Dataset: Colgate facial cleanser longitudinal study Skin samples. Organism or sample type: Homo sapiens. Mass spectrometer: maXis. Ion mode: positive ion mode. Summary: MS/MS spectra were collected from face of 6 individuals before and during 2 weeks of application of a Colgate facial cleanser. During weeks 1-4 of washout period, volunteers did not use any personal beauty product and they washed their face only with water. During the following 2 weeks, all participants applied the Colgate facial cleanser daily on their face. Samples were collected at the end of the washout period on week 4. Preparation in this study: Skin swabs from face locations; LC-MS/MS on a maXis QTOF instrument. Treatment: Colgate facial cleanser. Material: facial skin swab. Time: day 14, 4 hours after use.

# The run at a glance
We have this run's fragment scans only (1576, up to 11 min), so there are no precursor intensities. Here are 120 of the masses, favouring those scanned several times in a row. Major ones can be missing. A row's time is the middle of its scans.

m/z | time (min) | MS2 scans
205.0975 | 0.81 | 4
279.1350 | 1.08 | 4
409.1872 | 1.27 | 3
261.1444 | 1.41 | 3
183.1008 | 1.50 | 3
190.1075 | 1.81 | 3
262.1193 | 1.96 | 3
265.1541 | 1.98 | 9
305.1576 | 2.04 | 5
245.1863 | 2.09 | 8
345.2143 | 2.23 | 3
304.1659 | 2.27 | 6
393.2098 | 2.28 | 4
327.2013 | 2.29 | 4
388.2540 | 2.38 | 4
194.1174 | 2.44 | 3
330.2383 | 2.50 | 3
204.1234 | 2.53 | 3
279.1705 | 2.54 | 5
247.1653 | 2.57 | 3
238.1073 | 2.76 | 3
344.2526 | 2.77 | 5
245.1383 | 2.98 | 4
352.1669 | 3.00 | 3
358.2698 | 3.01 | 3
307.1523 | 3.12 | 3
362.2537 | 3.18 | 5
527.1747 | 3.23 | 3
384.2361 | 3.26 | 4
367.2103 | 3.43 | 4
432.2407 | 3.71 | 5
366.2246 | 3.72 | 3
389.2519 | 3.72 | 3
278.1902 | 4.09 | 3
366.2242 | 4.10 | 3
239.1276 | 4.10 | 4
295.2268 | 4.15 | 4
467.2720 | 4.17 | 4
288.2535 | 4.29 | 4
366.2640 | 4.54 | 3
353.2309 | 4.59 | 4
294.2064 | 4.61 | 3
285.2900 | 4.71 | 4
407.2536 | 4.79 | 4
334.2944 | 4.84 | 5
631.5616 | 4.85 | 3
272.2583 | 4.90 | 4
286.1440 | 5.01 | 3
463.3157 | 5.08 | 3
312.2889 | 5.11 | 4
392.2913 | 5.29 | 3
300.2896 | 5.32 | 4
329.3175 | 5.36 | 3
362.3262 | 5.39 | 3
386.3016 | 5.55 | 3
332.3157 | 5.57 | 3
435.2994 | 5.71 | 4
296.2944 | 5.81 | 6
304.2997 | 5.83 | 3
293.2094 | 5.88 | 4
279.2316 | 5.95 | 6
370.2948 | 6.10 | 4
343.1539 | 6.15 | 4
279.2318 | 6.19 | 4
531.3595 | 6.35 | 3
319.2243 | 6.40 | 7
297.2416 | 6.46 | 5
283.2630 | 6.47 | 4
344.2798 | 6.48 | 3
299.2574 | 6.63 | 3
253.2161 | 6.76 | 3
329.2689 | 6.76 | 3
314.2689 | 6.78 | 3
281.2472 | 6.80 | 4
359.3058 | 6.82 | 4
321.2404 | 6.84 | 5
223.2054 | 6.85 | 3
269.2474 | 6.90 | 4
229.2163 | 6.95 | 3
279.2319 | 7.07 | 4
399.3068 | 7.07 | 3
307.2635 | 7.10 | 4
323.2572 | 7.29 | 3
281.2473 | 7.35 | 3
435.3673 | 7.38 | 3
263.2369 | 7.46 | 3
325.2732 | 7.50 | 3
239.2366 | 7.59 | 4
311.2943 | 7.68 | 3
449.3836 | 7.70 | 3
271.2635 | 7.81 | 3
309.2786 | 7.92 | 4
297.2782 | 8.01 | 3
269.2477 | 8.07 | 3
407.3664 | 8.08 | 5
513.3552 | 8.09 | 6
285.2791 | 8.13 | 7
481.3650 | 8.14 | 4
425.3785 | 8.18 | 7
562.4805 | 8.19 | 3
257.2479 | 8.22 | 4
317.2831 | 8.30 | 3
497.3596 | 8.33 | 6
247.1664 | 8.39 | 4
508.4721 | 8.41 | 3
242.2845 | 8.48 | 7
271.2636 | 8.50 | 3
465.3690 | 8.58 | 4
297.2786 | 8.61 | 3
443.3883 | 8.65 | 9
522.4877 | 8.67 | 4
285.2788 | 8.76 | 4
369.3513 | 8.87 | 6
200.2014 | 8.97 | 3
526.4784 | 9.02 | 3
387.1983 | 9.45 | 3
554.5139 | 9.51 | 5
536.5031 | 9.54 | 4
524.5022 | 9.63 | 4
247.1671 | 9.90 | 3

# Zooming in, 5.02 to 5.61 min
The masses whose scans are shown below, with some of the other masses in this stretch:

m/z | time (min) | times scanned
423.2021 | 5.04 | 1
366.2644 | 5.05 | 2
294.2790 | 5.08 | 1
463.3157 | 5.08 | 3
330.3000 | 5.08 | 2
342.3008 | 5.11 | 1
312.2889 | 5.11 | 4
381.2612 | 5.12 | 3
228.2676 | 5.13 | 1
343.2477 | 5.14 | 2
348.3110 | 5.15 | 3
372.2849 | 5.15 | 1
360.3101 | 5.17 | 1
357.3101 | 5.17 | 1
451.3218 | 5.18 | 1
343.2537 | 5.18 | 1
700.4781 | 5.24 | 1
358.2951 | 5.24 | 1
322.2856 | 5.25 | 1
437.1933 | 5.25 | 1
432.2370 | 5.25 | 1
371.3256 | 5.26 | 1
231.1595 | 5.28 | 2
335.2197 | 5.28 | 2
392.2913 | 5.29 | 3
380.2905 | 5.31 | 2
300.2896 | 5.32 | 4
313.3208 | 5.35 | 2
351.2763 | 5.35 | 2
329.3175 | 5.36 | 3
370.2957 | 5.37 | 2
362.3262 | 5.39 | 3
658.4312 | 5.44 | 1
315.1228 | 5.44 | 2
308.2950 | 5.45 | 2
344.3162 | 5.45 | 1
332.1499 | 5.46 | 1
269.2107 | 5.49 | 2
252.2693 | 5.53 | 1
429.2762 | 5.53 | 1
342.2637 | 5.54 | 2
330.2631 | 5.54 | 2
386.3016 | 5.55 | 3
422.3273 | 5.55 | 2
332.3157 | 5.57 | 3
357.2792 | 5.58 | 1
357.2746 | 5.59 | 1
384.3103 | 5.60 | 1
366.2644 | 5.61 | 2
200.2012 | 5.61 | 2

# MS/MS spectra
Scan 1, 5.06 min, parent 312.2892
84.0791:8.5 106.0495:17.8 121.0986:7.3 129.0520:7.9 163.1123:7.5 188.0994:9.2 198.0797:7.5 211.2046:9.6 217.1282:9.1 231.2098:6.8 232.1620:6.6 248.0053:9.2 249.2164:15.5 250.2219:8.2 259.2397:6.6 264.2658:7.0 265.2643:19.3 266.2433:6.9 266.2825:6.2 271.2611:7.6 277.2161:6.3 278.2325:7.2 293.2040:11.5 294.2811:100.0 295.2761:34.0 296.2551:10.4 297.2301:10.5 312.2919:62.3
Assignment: Composition C19H38NO2+; not identified further.

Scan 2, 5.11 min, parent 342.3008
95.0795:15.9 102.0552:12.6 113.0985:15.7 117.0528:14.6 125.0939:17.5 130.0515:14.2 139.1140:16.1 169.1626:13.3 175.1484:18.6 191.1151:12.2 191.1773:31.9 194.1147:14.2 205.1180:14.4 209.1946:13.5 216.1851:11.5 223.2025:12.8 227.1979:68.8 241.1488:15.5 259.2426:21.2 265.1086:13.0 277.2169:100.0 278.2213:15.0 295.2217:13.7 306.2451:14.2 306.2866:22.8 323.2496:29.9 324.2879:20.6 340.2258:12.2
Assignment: Ion formula probably C20H40NO3+. A better scan would help confirm this. Some main peaks are unassigned, so the spectrum may be mixed.

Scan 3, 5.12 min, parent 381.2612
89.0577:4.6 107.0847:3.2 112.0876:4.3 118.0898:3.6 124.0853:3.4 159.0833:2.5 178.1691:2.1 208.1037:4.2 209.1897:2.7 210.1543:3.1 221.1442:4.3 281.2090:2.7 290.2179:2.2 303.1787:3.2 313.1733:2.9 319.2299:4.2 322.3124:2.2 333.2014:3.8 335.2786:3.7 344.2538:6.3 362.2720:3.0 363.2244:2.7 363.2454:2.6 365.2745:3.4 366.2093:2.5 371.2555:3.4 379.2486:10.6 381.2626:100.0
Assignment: Ion formula probably C22H37O5+. A better scan would help confirm this.

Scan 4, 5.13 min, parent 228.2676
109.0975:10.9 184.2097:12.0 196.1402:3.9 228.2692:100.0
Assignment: Ion formula probably C15H34N+.

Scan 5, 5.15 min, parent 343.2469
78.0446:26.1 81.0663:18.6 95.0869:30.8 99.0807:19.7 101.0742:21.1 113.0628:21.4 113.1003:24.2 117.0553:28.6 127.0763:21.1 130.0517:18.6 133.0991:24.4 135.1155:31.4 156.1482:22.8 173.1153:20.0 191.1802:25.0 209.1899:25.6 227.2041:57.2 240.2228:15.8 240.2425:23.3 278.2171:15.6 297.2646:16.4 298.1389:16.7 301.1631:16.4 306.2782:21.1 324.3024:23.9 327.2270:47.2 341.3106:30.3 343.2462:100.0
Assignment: Ion formula probably C19H35O5+. A better scan would help confirm this. Some main peaks are unassigned, so the spectrum may be mixed.

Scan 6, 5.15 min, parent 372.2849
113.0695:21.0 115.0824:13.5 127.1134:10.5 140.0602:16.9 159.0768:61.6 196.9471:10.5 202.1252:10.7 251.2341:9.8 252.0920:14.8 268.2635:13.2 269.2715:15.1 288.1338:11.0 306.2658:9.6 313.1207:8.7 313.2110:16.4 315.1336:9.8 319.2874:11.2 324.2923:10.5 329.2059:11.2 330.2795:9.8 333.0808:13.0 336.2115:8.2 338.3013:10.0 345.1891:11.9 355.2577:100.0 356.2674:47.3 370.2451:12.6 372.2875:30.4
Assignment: Likely formula C19H37N3O4 ([M+H]+, ion C19H38N3O4+).
Peak formulas, by exact mass: 159.0768: C6H11N2O3+; 268.2635: C17H34NO+ (C2H4N2O3 lost); 306.2658: C16H36NO4+ (C3H2N2 lost); 313.2110: C16H29N2O4+ (C3H9N lost); 355.2577: C19H35N2O4+ (NH3 lost); 372.2875: C19H38N3O4+ precursor

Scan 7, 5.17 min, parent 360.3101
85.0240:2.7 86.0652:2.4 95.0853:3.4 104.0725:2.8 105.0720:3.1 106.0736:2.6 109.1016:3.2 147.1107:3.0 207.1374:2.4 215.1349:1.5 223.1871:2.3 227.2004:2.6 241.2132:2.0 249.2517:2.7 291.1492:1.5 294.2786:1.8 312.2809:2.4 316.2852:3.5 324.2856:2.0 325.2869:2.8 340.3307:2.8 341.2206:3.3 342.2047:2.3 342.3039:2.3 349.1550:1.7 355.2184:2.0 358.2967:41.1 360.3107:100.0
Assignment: Ion formula probably C20H42NO4+.

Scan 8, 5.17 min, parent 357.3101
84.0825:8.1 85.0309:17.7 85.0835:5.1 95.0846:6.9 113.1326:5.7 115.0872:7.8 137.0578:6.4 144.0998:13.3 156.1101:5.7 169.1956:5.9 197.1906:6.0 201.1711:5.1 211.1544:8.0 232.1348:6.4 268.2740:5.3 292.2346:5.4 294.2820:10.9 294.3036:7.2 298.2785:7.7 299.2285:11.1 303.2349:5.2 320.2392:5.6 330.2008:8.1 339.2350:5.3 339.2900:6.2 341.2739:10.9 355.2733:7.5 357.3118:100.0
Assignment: Composition C20H41N2O3+; not identified further. A better scan would help confirm this.

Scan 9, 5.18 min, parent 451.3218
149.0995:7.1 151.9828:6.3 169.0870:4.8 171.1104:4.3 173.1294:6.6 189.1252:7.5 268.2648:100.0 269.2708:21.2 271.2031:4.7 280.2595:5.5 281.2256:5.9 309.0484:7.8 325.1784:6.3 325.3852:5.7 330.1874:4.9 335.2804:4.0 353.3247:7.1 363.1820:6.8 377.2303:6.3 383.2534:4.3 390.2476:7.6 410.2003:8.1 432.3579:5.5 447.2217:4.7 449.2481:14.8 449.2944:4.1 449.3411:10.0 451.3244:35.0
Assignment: Ion formula probably C22H47N2O5S+. A better scan would help confirm this.
Peak formulas, by exact mass: 149.0995: C7H17OS+; 169.0870: C9H13O3+; 173.1294: C8H17N2O2+; 268.2648: C17H34NO+ (C5H13NO4S lost); 271.2031: C14H27N2O3+; 325.1784: C13H29N2O5S+ (C9H18 lost); 451.3244: C22H47N2O5S+ precursor
Chance of each structure for C22H46N2O5S [M+H]+: CCCCCCCCCCCCCC(=O)NCCC[N+](C)(C)CC(O)CS(=O)(=O)[O-]: 0.24; none of these: 0.76

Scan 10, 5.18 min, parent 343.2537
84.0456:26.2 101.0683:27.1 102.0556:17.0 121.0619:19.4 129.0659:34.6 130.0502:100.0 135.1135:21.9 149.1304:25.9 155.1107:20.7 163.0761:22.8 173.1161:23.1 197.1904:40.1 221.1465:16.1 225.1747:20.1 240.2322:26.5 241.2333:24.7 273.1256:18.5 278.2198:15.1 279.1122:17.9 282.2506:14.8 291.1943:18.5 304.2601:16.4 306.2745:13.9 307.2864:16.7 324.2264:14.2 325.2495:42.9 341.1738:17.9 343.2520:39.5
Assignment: By mass alone: 130.0502 C5H8NO3+, 102.0556 C4H8NO2+, 84.0456 C4H6NO+. Commonly read as 84.0456 (glutamate or glutamine fragment), though other structures fit.

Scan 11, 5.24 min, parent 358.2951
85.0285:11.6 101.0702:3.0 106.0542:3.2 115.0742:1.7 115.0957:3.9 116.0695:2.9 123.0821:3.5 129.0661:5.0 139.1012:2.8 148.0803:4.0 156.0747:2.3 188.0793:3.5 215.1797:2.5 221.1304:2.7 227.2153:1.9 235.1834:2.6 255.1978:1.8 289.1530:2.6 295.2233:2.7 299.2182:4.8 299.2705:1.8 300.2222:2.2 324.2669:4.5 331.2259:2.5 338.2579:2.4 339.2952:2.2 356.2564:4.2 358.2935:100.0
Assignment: Ion formula probably C20H40NO4+. A better scan would help confirm this.

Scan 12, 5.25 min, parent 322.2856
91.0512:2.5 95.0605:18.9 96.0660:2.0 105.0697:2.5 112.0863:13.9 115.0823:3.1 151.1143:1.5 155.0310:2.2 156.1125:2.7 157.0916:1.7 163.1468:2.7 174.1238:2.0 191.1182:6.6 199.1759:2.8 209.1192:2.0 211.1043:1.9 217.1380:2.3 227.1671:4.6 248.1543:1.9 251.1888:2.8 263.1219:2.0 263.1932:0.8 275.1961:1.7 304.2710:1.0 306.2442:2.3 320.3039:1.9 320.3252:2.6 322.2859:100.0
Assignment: Tentatively histamine-C14:0, CCCCCCCCCCCCCC(=O)NCCc1ncc[nH]1 or a related isomer (C19H35N3O, [M+H]+).

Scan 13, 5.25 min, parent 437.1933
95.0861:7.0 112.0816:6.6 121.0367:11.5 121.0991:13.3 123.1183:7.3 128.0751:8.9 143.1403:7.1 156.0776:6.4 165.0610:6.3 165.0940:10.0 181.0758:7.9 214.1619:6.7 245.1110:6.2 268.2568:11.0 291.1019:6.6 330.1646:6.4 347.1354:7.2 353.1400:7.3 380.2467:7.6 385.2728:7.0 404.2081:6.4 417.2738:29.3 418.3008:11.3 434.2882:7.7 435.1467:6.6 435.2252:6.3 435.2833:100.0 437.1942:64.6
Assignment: Ion formula probably C24H30NaO6+. A better scan would help confirm this. Some main peaks are unassigned, so the spectrum may be mixed.

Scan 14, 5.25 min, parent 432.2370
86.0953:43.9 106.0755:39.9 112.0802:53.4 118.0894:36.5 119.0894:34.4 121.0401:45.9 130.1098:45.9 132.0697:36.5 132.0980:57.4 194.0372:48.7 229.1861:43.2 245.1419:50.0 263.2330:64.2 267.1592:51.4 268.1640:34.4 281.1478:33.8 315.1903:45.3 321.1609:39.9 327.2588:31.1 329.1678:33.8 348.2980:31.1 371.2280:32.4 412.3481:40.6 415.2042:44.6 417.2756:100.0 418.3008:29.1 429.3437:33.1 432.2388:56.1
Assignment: Composition C24H34NO6+; not identified further. A better scan would help confirm this. Some main peaks are unassigned, so the spectrum may be mixed.

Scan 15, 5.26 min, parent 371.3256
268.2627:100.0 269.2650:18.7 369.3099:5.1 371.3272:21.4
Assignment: Ion formula probably C21H43N2O3+.
Peak formulas, by exact mass: 268.2627: C17H34NO+ (C4H9NO2 lost); 371.3272: C21H43N2O3+ precursor

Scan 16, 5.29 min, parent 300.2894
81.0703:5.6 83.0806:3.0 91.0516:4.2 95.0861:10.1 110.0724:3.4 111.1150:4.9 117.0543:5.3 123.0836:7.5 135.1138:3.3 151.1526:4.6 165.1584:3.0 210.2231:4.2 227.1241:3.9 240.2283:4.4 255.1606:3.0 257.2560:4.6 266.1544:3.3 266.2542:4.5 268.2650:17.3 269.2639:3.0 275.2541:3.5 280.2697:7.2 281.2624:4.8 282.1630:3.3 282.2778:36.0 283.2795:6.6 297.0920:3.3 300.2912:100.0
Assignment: Composition C18H38NO2+; not identified further.
Peak formulas, by exact mass: 81.0703: C6H9+; 95.0861: C7H11+; 210.2231: C14H28N+ (C4H10O2 lost); 268.2650: C17H34NO+ (CH4O lost); 282.2778: C18H36NO+ (H2O lost); 300.2912: C18H38NO2+ precursor

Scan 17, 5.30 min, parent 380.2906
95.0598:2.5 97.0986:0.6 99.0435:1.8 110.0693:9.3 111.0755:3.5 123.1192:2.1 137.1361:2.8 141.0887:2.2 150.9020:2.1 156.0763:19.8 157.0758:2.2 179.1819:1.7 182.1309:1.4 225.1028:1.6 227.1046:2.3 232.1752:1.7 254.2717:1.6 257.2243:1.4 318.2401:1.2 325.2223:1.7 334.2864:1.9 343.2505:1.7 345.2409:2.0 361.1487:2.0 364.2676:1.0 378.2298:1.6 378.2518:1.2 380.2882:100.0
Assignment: Likely formula C21H37N3O3 ([M+H]+, ion C21H38N3O3+).
Peak formulas, by exact mass: 95.0598: C5H7N2+; 99.0435: C5H7O2+; 156.0763: C6H10N3O2+; 157.0758: C10H9N2+; 257.2243: C14H29N2O2+ (C7H9NO lost); 334.2864: C20H36N3O+ (CH2O2 lost); 380.2882: C21H38N3O3+ precursor
Chance of each structure for C21H37N3O3 [M+H]+: His-C15:0, CCCCCCCCCCCCCCC(=O)NC(Cc1ncc[nH]1)C(=O)O: 0.12; none of these: 0.88

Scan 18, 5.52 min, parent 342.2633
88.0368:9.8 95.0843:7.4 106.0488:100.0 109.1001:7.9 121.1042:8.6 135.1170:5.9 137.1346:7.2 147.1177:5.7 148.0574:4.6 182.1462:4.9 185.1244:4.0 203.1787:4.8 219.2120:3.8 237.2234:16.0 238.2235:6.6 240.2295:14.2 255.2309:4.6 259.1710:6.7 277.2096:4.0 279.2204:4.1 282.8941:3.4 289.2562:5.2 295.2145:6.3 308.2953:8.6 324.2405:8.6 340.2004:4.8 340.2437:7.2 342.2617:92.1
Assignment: Composition C19H36NO4+; not identified further.
Peak formulas, by exact mass: 95.0843: C7H11+; 106.0488: C3H8NO3+; 109.1001: C8H13+; 135.1170: C10H15+; 147.1177: C11H15+; 255.2309: C16H31O2+ (C3H5NO2 lost); 342.2617: C19H36NO4+ precursor

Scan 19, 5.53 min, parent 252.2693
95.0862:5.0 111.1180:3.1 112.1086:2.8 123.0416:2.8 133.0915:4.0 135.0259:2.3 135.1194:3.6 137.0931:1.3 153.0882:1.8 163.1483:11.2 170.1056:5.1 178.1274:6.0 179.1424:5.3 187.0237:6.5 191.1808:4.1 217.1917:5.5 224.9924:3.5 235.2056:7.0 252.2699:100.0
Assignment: By mass alone: 111.1180 C8H15+, 95.0862 C7H11+.

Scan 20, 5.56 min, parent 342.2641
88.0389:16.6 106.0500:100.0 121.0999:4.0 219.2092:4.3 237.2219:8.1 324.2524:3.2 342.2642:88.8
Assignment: Composition C19H36NO4+; not identified further.
Peak formulas, by exact mass: 88.0389: C3H6NO2+; 106.0500: C3H8NO3+; 121.0999: C9H13+; 219.2092: C16H27+ (C3H9NO4 lost); 237.2219: C16H29O+ (C3H7NO3 lost); 342.2642: C19H36NO4+ precursor

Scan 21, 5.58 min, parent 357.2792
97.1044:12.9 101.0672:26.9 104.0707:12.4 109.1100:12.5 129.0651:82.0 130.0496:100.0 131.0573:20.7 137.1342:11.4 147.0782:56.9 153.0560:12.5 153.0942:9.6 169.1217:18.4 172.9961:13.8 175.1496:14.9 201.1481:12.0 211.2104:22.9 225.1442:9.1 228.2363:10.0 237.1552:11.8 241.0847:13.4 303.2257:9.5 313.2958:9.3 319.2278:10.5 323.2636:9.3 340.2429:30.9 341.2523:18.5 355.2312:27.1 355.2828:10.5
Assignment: By mass alone: 130.0496 C5H8NO3+, 104.0707 C4H10NO2+.

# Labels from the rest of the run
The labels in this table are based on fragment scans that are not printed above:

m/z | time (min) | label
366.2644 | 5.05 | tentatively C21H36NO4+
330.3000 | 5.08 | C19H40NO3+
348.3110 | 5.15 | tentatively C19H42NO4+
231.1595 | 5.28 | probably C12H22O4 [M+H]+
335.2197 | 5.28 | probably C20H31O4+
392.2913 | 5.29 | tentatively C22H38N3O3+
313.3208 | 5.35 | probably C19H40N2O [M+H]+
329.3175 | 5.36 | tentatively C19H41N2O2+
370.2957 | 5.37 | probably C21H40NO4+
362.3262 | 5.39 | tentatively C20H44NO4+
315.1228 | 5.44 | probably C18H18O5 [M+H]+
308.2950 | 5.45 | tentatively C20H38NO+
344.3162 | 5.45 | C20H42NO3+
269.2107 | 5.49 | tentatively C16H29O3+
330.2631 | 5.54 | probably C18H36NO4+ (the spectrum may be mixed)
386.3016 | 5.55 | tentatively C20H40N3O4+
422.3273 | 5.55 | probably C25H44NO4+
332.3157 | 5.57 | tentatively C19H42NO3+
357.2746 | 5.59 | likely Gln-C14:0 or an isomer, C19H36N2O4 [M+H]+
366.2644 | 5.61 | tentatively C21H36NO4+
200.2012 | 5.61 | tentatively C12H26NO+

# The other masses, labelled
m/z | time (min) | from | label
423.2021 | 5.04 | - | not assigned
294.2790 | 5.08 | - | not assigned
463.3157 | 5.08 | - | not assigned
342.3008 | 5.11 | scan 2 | tentatively C20H40NO3+ (the spectrum may be mixed)
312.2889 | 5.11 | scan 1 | probably C19H38NO2+
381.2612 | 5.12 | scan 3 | tentatively C22H37O5+
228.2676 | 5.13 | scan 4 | tentatively C15H34N+
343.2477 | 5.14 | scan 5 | tentatively C19H35O5+ (the spectrum may be mixed)
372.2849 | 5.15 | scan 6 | probably C19H37N3O4 [M+H]+
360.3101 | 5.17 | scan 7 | tentatively C20H42NO4+
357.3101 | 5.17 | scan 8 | probably C20H41N2O3+
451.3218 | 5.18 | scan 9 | tentatively C22H47N2O5S+
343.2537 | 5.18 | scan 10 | not assigned
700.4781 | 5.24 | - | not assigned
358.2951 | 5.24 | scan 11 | tentatively C20H40NO4+
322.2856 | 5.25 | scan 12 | tentatively histamine-C14:0 or an isomer, C19H35N3O [M+H]+
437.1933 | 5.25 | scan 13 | tentatively C24H30NaO6+ (the spectrum may be mixed)
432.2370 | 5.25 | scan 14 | probably C24H34NO6+ (the spectrum may be mixed)
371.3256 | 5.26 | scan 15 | tentatively C21H43N2O3+
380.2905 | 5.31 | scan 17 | probably C21H37N3O3 [M+H]+
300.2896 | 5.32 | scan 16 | C18H38NO2+
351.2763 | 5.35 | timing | probably [M+K]+ of the molecule that gives 313.3208 (C19H40N2O)
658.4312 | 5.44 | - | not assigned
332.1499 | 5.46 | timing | probably [M+NH4]+ of the molecule that gives 315.1228 (C18H18O5)
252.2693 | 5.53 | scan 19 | not assigned
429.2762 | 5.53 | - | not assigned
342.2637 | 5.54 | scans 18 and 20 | C19H36NO4+
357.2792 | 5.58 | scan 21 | not assigned
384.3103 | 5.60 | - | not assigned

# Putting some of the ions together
- At 5.35 min, 2 masses probably come from one molecule, C19H40N2O: 313.3208 [M+H]+ and 351.2763 [M+K]+.
- At 5.44 min, 2 masses probably come from one molecule, C18H18O5: 315.1228 [M+H]+ and 332.1499 [M+NH4]+.